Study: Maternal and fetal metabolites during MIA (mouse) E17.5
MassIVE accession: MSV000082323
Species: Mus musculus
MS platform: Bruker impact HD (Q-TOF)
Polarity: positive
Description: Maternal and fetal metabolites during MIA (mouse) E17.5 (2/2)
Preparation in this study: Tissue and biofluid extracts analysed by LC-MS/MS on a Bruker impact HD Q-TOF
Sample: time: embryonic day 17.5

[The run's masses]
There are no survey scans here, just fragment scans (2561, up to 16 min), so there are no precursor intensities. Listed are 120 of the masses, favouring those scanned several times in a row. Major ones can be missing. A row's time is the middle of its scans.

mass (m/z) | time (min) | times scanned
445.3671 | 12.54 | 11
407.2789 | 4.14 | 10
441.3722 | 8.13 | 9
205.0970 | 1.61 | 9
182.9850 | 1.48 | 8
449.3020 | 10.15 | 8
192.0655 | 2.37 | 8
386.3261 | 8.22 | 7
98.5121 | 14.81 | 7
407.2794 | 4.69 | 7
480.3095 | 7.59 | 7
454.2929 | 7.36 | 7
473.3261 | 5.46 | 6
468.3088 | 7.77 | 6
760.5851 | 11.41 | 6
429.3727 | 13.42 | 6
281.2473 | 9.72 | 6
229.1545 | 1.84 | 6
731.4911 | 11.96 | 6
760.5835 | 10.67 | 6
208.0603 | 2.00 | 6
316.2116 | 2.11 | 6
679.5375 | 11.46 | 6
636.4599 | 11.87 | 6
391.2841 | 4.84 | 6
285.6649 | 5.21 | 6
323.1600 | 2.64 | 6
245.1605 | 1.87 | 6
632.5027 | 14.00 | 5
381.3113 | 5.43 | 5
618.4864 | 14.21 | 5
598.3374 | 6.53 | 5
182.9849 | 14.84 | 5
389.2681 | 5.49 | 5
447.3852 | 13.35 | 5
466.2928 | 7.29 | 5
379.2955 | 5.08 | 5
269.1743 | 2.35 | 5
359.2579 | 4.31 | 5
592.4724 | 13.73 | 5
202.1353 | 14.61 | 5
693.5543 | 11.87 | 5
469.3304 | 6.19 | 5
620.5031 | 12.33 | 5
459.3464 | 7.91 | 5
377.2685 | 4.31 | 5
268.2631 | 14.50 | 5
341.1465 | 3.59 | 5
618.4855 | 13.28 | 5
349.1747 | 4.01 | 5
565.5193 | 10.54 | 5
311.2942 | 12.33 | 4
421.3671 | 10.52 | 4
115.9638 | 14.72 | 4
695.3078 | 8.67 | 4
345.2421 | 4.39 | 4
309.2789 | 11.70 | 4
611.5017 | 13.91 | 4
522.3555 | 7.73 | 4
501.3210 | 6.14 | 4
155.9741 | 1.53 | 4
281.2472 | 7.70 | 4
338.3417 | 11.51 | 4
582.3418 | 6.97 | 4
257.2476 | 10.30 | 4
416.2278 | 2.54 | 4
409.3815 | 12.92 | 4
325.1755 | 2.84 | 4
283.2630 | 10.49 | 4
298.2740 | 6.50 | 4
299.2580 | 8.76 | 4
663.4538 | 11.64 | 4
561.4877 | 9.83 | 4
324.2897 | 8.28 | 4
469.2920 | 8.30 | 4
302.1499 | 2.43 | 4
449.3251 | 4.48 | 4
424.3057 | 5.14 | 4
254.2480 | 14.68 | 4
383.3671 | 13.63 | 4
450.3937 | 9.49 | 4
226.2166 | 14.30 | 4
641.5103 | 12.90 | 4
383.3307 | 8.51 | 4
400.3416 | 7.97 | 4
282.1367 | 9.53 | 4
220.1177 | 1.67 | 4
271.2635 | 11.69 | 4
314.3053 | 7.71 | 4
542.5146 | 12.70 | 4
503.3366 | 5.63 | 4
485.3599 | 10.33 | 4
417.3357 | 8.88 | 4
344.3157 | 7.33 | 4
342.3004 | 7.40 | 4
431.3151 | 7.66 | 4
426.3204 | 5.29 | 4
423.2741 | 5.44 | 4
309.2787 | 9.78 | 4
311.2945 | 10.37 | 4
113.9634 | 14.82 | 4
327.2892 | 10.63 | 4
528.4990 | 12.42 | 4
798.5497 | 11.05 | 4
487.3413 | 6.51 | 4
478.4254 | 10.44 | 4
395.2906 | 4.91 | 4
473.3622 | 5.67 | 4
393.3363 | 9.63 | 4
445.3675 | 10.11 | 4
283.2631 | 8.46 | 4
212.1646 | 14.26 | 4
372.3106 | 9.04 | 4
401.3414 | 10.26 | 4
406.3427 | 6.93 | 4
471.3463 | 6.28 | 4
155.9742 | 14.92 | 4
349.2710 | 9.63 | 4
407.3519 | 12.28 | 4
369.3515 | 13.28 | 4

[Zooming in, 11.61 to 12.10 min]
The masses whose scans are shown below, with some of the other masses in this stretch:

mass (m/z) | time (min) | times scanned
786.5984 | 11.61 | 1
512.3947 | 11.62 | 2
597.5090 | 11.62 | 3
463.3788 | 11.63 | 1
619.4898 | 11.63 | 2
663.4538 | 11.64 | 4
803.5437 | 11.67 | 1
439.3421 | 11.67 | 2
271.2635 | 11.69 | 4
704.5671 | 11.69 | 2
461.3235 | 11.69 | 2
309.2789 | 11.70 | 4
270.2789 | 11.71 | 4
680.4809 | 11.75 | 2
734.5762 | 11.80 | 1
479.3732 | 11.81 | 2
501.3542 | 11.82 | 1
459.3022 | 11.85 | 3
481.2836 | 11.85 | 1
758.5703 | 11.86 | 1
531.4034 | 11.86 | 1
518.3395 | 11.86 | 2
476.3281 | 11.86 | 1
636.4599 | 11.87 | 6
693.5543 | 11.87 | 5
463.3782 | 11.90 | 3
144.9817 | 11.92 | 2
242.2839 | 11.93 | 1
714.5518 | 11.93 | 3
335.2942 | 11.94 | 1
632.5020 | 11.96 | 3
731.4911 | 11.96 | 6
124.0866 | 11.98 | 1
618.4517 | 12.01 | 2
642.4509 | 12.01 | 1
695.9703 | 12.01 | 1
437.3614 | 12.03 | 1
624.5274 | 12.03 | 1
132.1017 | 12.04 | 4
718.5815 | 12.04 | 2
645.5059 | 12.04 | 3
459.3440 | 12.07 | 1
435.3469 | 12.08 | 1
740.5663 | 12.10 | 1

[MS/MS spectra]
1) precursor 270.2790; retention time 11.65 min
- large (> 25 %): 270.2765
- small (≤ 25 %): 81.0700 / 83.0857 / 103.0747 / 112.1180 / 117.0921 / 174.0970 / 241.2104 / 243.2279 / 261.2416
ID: By mass alone: 83.0857 C6H11+. Formula: undetermined. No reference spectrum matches.

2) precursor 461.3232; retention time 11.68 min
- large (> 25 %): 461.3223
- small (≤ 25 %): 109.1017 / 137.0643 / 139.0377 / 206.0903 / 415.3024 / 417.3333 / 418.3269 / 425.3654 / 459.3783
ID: Best ion formula, uncertain: C26H46NaO5+. This ion alone may not settle the call.

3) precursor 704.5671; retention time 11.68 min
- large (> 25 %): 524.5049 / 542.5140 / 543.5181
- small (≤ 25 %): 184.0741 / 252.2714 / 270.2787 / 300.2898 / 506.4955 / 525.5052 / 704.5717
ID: Ion C39H78NO9+, likely [M+H]+ of C39H77NO9; structure open. (p = 0.92). Class: Sphingolipids.
Peaks:
- 542.5140 = C33H68NO4+
- 524.5049 = C33H66NO3+
- 300.2898 = C18H38NO2+
- 270.2787 = C17H36NO+

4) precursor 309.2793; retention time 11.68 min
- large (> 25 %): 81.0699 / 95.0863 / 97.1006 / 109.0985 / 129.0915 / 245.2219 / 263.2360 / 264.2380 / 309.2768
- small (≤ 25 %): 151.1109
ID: The ion is C20H37O2+.

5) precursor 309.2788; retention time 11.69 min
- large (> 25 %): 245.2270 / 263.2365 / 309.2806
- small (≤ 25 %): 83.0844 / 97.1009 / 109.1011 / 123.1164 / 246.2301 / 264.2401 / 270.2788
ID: Precursor loses C2H6O to 263.2365. Ranked ion formulas (unconfirmed): C20H37O2+ 0.79. If C20H37O2+: assigned product ions: 263.2365 C18H31O+, 245.2270 C18H29+, 123.1164 C9H15+, 109.1011 C8H13+, 97.1009 C7H13+. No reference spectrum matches.

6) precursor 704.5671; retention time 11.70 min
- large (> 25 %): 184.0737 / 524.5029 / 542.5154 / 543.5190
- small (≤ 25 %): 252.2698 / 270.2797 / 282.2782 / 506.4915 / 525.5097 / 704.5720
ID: Precursor loses C6H10O5 to 542.5154, C6H12O6 to 524.5029. Formula: undetermined. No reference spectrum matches.

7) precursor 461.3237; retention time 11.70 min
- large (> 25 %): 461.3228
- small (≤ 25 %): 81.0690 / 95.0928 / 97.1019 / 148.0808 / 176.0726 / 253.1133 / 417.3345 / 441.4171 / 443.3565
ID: Best ion formula, uncertain: C26H46NaO5+. This ion alone may not settle the call.

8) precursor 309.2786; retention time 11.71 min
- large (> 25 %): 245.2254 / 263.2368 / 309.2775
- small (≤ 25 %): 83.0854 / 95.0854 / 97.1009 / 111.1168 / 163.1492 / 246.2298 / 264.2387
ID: Ion C20H37O2+, likely [M+H]+ of C20H36O2; structure open. (p = 0.96). Class: Fatty Acyls.
Peaks:
- 309.2775 = C20H37O2+ precursor
- 263.2368 = C18H31O+
- 245.2254 = C18H29+
- 111.1168 = C8H15+
- 97.1009 = C7H13+
- 95.0854 = C7H11+
- 83.0854 = C6H11+

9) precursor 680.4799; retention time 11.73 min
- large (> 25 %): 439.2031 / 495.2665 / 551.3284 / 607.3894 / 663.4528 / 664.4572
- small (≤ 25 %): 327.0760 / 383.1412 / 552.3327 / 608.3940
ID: [M+NH4]+ of C42H63O4P; probably Tris(2,4-di-tert-butylphenyl)phosphate, CC(C)(C)c1ccc(OP(=O)(Oc2ccc(C(C)(C)C)cc2C(C)(C)C)Oc2ccc(C(C)(C)C)cc2C(C)(C)C)c(C(C)(C)C)c1 or a near isomer. (p = 0.72). Class: Organic phosphoric acids and derivatives.
Structure candidates for C42H63O4P [M+NH4]+, most likely first:
- Tris(2,4-di-tert-butylphenyl)phosphate, CC(C)(C)c1ccc(OP(=O)(Oc2ccc(C(C)(C)C)cc2C(C)(C)C)Oc2ccc(C(C)(C)C)cc2C(C)(C)C)c(C(C)(C)C)c1: 0.36
- something else: 0.64
Peaks:
- 663.4528 = C42H64O4P+
- 607.3894 = C38H56O4P+
- 551.3284 = C34H48O4P+
- 495.2665 = C30H40O4P+
- 439.2031 = C26H32O4P+
- 383.1412 = C22H24O4P+

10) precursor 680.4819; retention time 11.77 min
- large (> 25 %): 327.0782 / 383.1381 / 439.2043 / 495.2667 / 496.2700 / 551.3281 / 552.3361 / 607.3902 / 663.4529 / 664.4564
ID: [M+NH4]+ of C42H63O4P, probably Tris(2,4-di-tert-butylphenyl)phosphate, CC(C)(C)c1ccc(OP(=O)(Oc2ccc(C(C)(C)C)cc2C(C)(C)C)Oc2ccc(C(C)(C)C)cc2C(C)(C)C)c(C(C)(C)C)c1. (p = 0.83). Class: Organic phosphoric acids and derivatives.
Structure candidates for C42H63O4P [M+NH4]+, most likely first:
- Tris(2,4-di-tert-butylphenyl)phosphate, CC(C)(C)c1ccc(OP(=O)(Oc2ccc(C(C)(C)C)cc2C(C)(C)C)Oc2ccc(C(C)(C)C)cc2C(C)(C)C)c(C(C)(C)C)c1: 0.83
- something else: 0.17
Peaks:
- 663.4529 = C42H64O4P+
- 607.3902 = C38H56O4P+
- 552.3361 = C34H49O4P+•
- 551.3281 = C34H48O4P+
- 495.2667 = C30H40O4P+
- 439.2043 = C26H32O4P+
- 327.0782 = C18H16O4P+

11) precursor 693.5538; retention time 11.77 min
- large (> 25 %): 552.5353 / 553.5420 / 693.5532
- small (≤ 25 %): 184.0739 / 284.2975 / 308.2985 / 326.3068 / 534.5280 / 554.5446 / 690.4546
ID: Tentatively the lipid PE-Cer 35:0;O3 (C37H77N2O7P, [M+H]+). A better scan would help confirm this. (p = 0.91).
Peaks:
- 693.5532 = C37H78N2O7P+ precursor
- 552.5353 = C35H70NO3+
- 184.0739 = C5H15NO4P+

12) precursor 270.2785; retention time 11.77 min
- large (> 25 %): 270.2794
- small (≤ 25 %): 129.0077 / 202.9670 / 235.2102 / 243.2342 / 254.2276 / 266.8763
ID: Best ion formula, uncertain: C17H36NO+. A better scan would help confirm this.

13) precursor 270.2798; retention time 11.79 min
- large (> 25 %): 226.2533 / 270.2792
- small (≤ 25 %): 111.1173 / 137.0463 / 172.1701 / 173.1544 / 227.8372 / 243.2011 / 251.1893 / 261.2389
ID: Best ion formula, uncertain: C17H36NO+. A better scan would help confirm this.

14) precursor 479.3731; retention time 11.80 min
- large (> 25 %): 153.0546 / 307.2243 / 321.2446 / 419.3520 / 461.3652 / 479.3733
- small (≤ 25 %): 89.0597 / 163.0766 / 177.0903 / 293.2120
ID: Ion C29H51O5+, likely [M+H]+ of C29H50O5; structure open.

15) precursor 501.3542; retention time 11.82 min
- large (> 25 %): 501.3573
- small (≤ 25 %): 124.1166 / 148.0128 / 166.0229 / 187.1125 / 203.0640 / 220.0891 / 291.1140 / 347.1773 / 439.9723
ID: Appears at about the same time as scan 14, and together they fit one molecule, C29H50O5, as [M+H]+ there and [M+Na]+ here. That would make the ion C29H50NaO5+.

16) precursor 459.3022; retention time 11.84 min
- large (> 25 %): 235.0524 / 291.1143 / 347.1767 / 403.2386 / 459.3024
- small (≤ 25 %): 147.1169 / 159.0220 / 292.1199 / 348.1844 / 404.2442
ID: Ion C28H44O3P+, likely [M+H]+ of C28H43O3P; structure open. (p = 0.89). Class: Benzene and substituted derivatives.
Structure candidates for C28H43O3P [M+H]+, most likely first:
- bis(2,4-ditert-butylphenyl) hydrogen phosphite, CC(C)(C)c1ccc(OP(O)Oc2ccc(C(C)(C)C)cc2C(C)(C)C)c(C(C)(C)C)c1: 0.49
- bis(3,5-ditert-butylphenyl) hydrogen phosphite, CC(C)(C)c1cc(OP(O)Oc2cc(C(C)(C)C)cc(C(C)(C)C)c2)cc(C(C)(C)C)c1: 0.03
- bis(3,4-ditert-butylphenyl) hydrogen phosphite, CC(C)(C)c1ccc(OP(O)Oc2ccc(C(C)(C)C)c(C(C)(C)C)c2)cc1C(C)(C)C: 0.03
- something else: 0.45
Peaks:
- 403.2386 = C24H36O3P+
- 348.1844 = C20H29O3P+•
- 347.1767 = C20H28O3P+
- 291.1143 = C16H20O3P+
- 235.0524 = C12H12O3P+

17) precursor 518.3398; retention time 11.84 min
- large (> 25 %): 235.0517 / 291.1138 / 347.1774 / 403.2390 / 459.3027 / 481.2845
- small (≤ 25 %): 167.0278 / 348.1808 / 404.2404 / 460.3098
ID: Ion C30H49NO4P+, likely [M+NH4]+ of C30H45O4P; structure open. (p = 0.73).
Structure candidates for C30H45O4P [M+NH4]+, most likely first:
- CC(=O)OP(Oc1ccc(C(C)(C)C)cc1C(C)(C)C)Oc1ccc(C(C)(C)C)cc1C(C)(C)C (in silico): 0.19
- something else: 0.81
Peaks:
- 459.3027 = C28H44O3P+
- 403.2390 = C24H36O3P+
- 347.1774 = C20H28O3P+
- 291.1138 = C16H20O3P+
- 235.0517 = C12H12O3P+

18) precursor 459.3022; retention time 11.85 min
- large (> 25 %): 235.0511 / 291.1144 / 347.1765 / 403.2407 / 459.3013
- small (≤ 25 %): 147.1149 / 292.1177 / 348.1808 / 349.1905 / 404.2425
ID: Ion C28H44O3P+, likely [M+H]+ of C28H43O3P; structure open. (p = 0.88). Class: Benzene and substituted derivatives.
Structure candidates for C28H43O3P [M+H]+, most likely first:
- bis(2,4-ditert-butylphenyl) hydrogen phosphite, CC(C)(C)c1ccc(OP(O)Oc2ccc(C(C)(C)C)cc2C(C)(C)C)c(C(C)(C)C)c1: 0.49
- bis(3,5-ditert-butylphenyl) hydrogen phosphite, CC(C)(C)c1cc(OP(O)Oc2cc(C(C)(C)C)cc(C(C)(C)C)c2)cc(C(C)(C)C)c1: 0.03
- bis(3,4-ditert-butylphenyl) hydrogen phosphite, CC(C)(C)c1ccc(OP(O)Oc2ccc(C(C)(C)C)c(C(C)(C)C)c2)cc1C(C)(C)C: 0.03
- something else: 0.45
Peaks:
- 459.3013 = C28H44O3P+ precursor
- 403.2407 = C24H36O3P+
- 347.1765 = C20H28O3P+
- 291.1144 = C16H20O3P+
- 235.0511 = C12H12O3P+

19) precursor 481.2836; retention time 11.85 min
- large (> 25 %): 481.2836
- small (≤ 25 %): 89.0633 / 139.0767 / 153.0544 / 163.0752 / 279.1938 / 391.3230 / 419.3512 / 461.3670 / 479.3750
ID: Comes out with scan 16, and the two masses fit one molecule, C28H43O3P, as [M+H]+ there and [M+Na]+ here. That would make the ion C28H43NaO3P+.

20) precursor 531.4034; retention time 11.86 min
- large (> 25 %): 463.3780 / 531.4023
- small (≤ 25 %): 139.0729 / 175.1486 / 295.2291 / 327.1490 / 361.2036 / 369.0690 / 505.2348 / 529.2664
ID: Best ion formula, uncertain: C33H55O5+.

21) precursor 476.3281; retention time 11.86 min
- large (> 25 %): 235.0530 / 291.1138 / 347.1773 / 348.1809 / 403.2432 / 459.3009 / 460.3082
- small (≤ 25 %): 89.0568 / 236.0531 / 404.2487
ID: Comes out with scan 16, and the two masses fit one molecule, C28H43O3P, as [M+H]+ there and [M+NH4]+ here. From this scan alone: Best ion formula, uncertain: C30H42N3O2+.

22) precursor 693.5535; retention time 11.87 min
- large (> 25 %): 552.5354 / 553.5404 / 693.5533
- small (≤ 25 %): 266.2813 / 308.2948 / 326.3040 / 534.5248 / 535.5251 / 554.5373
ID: Lipid PE-Cer 35:0;O3 (C37H77N2O7P, [M+H]+); chains and positions are not fixed. (p = 0.91).
Peaks:
- 693.5533 = C37H78N2O7P+ precursor
- 552.5354 = C35H70NO3+
- 534.5248 = C35H68NO2+
- 326.3040 = C20H40NO2+
- 308.2948 = C20H38NO+

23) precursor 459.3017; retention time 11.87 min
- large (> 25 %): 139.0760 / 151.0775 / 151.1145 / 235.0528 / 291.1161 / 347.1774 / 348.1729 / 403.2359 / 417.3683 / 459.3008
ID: Formula: undetermined. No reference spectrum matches.

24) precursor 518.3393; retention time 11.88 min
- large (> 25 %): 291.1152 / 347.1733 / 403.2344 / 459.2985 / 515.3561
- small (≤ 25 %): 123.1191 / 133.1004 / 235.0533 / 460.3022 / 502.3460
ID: Best ion formula, uncertain: C30H49NO4P+. A better scan would help confirm this. Much of the strong signal is not assigned to this ion.

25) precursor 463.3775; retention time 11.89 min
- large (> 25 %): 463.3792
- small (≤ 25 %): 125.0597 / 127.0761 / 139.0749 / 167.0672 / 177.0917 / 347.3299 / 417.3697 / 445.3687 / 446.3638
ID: The ion is C29H51O4+. (p = 0.98).
Structure candidates for C29H50O4 [M+H]+, most likely first:
- Alpha-Tocospiro A, CC(=O)C1(O)C(C)=C(C)C(=O)C12CCC(C)(CCCC(C)CCCC(C)CCCC(C)C)O2: 0.20
- CC1=C(CCC(C)(O)CCCC(C)CCCC(C)CCCC(C)C)C(=O)C2(C)OC2(C)C1=O: 0.06
- CC(=O)C12OC(C)(CCCC(C)CCCC(C)CCCC(C)C)CCC1(O)C(=O)C(C)=C2C: 0.03
- something else: 0.71
Peaks:
- 463.3792 = C29H51O4+ precursor
- 445.3687 = C29H49O3+
- 347.3299 = C24H43O+
- 177.0917 = C11H13O2+
- 139.0749 = C8H11O2+
- 127.0761 = C7H11O2+
- 125.0597 = C7H9O2+

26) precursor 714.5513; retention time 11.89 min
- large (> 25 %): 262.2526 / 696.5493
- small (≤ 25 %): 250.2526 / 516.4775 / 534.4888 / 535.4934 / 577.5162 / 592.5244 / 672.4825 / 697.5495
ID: Tentatively the lipid HexCer 34:2;O3 (C40H75NO9, [M+H]+). (p = 0.56).
Peaks:
- 697.5495 = C40H75NO8+•
- 534.4888 = C34H64NO3+
- 516.4775 = C34H62NO2+
- 262.2526 = C18H32N+
- 250.2526 = C17H32N+

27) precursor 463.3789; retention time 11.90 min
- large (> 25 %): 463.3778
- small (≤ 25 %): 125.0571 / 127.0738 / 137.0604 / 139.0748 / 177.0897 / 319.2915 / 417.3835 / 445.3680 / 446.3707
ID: Best ion formula, uncertain: C29H51O4+. A better scan would help confirm this.

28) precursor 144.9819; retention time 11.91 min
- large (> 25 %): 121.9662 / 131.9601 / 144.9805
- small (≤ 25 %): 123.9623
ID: Likely inorganic or metal-containing ion. (p = 0.80)

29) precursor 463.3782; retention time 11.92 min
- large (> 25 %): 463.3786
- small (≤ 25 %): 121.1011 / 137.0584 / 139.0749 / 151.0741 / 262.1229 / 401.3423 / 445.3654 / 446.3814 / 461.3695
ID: Best ion formula, uncertain: C29H51O4+.

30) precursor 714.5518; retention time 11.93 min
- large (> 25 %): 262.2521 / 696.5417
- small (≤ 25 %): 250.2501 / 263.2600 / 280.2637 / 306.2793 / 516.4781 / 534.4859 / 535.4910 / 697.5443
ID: Tentatively the lipid HexCer 34:2;O3 (C40H75NO9, [M+H]+). (p = 0.50).
Peaks:
- 696.5417 = C40H74NO8+
- 534.4859 = C34H64NO3+
- 516.4781 = C34H62NO2+
- 306.2793 = C20H36NO+
- 280.2637 = C18H34NO+
- 262.2521 = C18H32N+

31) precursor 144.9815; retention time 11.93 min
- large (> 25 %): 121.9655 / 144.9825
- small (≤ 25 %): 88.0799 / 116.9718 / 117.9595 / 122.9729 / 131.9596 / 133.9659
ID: Likely inorganic or metal-containing ion. (p = 0.80)

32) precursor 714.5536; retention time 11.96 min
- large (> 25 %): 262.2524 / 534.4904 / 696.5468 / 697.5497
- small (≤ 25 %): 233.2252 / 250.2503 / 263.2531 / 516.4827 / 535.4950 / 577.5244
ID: Ion C40H76NO9+, likely [M+H]+ of C40H75NO9; structure open. (p = 0.91). Class: Sphingolipids. A better scan would help confirm this.
Peaks:
- 697.5497 = C40H75NO8+•
- 262.2524 = C18H32N+
- 233.2252 = C17H29+

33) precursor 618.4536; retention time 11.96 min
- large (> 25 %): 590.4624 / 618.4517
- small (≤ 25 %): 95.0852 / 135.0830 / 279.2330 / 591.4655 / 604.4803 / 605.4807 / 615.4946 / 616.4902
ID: By mass alone: 95.0852 C7H11+. Formula: undetermined. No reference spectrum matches.

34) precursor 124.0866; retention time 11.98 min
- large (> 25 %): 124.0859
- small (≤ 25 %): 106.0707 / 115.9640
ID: The ion is C6H10N3+. A better scan would help confirm this.

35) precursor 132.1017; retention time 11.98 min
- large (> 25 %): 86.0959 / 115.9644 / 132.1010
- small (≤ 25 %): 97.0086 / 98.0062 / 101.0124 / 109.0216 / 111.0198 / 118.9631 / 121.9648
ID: The ion is C6H14NO2+. A better scan would help confirm this.

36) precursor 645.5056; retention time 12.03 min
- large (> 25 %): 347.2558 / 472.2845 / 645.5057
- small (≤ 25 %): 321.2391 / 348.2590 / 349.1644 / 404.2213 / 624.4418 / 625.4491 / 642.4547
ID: Best ion formula, uncertain: C38H70NaO6+.

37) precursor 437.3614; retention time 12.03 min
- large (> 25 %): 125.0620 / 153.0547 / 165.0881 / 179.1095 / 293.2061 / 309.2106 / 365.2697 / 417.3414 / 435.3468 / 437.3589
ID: By mass alone: 153.0547 C8H9O3+. Formula: undetermined. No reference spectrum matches.

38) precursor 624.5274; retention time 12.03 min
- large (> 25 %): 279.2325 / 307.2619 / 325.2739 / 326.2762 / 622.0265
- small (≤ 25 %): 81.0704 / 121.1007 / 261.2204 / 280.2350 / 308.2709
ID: By mass alone: 121.1007 C9H13+, 81.0704 C6H9+. Formula: undetermined. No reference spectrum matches.

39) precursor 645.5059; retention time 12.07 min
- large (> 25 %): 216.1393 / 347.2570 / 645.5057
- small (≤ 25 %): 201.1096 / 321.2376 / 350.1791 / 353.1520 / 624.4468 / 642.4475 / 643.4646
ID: Best ion formula, uncertain: C38H70NaO6+. A better scan would help confirm this.

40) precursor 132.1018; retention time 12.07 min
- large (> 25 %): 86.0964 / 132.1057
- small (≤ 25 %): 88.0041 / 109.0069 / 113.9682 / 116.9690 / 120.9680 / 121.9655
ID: Precursor loses CH2O2 to 86.0964. By mass alone: 86.0964 C5H12N+. Ranked ion formulas (unconfirmed): C6H14NO2+ 0.23. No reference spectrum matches.

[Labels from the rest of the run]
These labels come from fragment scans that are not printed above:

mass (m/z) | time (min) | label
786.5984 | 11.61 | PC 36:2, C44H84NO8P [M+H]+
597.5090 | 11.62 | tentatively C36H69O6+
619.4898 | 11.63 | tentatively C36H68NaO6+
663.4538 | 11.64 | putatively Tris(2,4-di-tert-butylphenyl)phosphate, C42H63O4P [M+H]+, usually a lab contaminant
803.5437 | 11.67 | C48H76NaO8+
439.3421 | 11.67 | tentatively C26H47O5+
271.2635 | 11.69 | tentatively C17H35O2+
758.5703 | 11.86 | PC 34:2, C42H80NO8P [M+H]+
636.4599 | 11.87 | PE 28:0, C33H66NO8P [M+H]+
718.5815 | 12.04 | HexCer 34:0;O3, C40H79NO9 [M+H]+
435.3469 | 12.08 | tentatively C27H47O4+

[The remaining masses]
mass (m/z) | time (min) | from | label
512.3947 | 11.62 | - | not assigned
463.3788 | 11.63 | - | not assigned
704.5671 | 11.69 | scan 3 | probably C39H77NO9 [M+H]+
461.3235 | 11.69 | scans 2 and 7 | tentatively C26H46NaO5+
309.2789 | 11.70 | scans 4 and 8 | probably C20H36O2 [M+H]+
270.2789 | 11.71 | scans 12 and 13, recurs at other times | tentatively C17H36NO+ (perhaps background, or a peak's tail)
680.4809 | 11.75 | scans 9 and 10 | likely Tris(2,4-di-tert-butylphenyl)phosphate or an isomer, C42H63O4P [M+NH4]+, usually a lab contaminant
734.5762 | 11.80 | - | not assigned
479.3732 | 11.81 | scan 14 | probably C29H50O5 [M+H]+
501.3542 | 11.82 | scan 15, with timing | probably [M+Na]+ of the molecule that gives 479.3732 (C29H50O5)
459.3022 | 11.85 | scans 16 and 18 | probably C28H43O3P [M+H]+
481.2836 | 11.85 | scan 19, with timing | probably [M+Na]+ of the molecule that gives 459.3022 (C28H43O3P)
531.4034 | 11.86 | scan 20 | tentatively C33H55O5+
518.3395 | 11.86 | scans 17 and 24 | probably C30H45O4P [M+NH4]+
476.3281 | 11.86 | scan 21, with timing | tentatively C30H42N3O2+, though it may just be [M+NH4]+ of the molecule that gives 459.3022 (C28H43O3P)
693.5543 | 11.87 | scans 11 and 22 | PE-Cer 35:0;O3, C37H77N2O7P [M+H]+
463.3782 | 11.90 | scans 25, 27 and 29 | C29H51O4+
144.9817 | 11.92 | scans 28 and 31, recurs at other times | probably an inorganic or metal-containing ion (perhaps background, or a peak's tail)
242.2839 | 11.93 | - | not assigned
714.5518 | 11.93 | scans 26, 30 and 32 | tentatively HexCer 34:2;O3, C40H75NO9 [M+H]+
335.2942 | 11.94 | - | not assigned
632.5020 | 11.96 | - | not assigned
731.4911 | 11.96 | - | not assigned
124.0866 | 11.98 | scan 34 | probably C6H10N3+
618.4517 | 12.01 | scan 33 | not assigned
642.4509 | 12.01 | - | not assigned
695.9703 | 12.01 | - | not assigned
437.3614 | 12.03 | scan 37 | not assigned
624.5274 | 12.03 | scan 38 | not assigned
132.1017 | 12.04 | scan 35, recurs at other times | probably C6H14NO2+ (perhaps background, or a peak's tail)
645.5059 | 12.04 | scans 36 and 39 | tentatively C38H70NaO6+
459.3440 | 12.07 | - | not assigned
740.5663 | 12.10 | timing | probably [M+Na]+ of the molecule that gives 718.5815 (HexCer 34:0;O3)

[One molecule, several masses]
- At 11.81 min, 2 masses probably come from one molecule, C29H50O5: 479.3732 [M+H]+ and 501.3542 [M+Na]+.
- At 11.85 min, 2 masses probably come from one molecule, C28H43O3P: 459.3022 [M+H]+ and 481.2836 [M+Na]+.
- At 12.04 min, 2 masses probably come from one molecule, HexCer 34:0;O3 (C40H79NO9): 718.5815 [M+H]+ and 740.5663 [M+Na]+.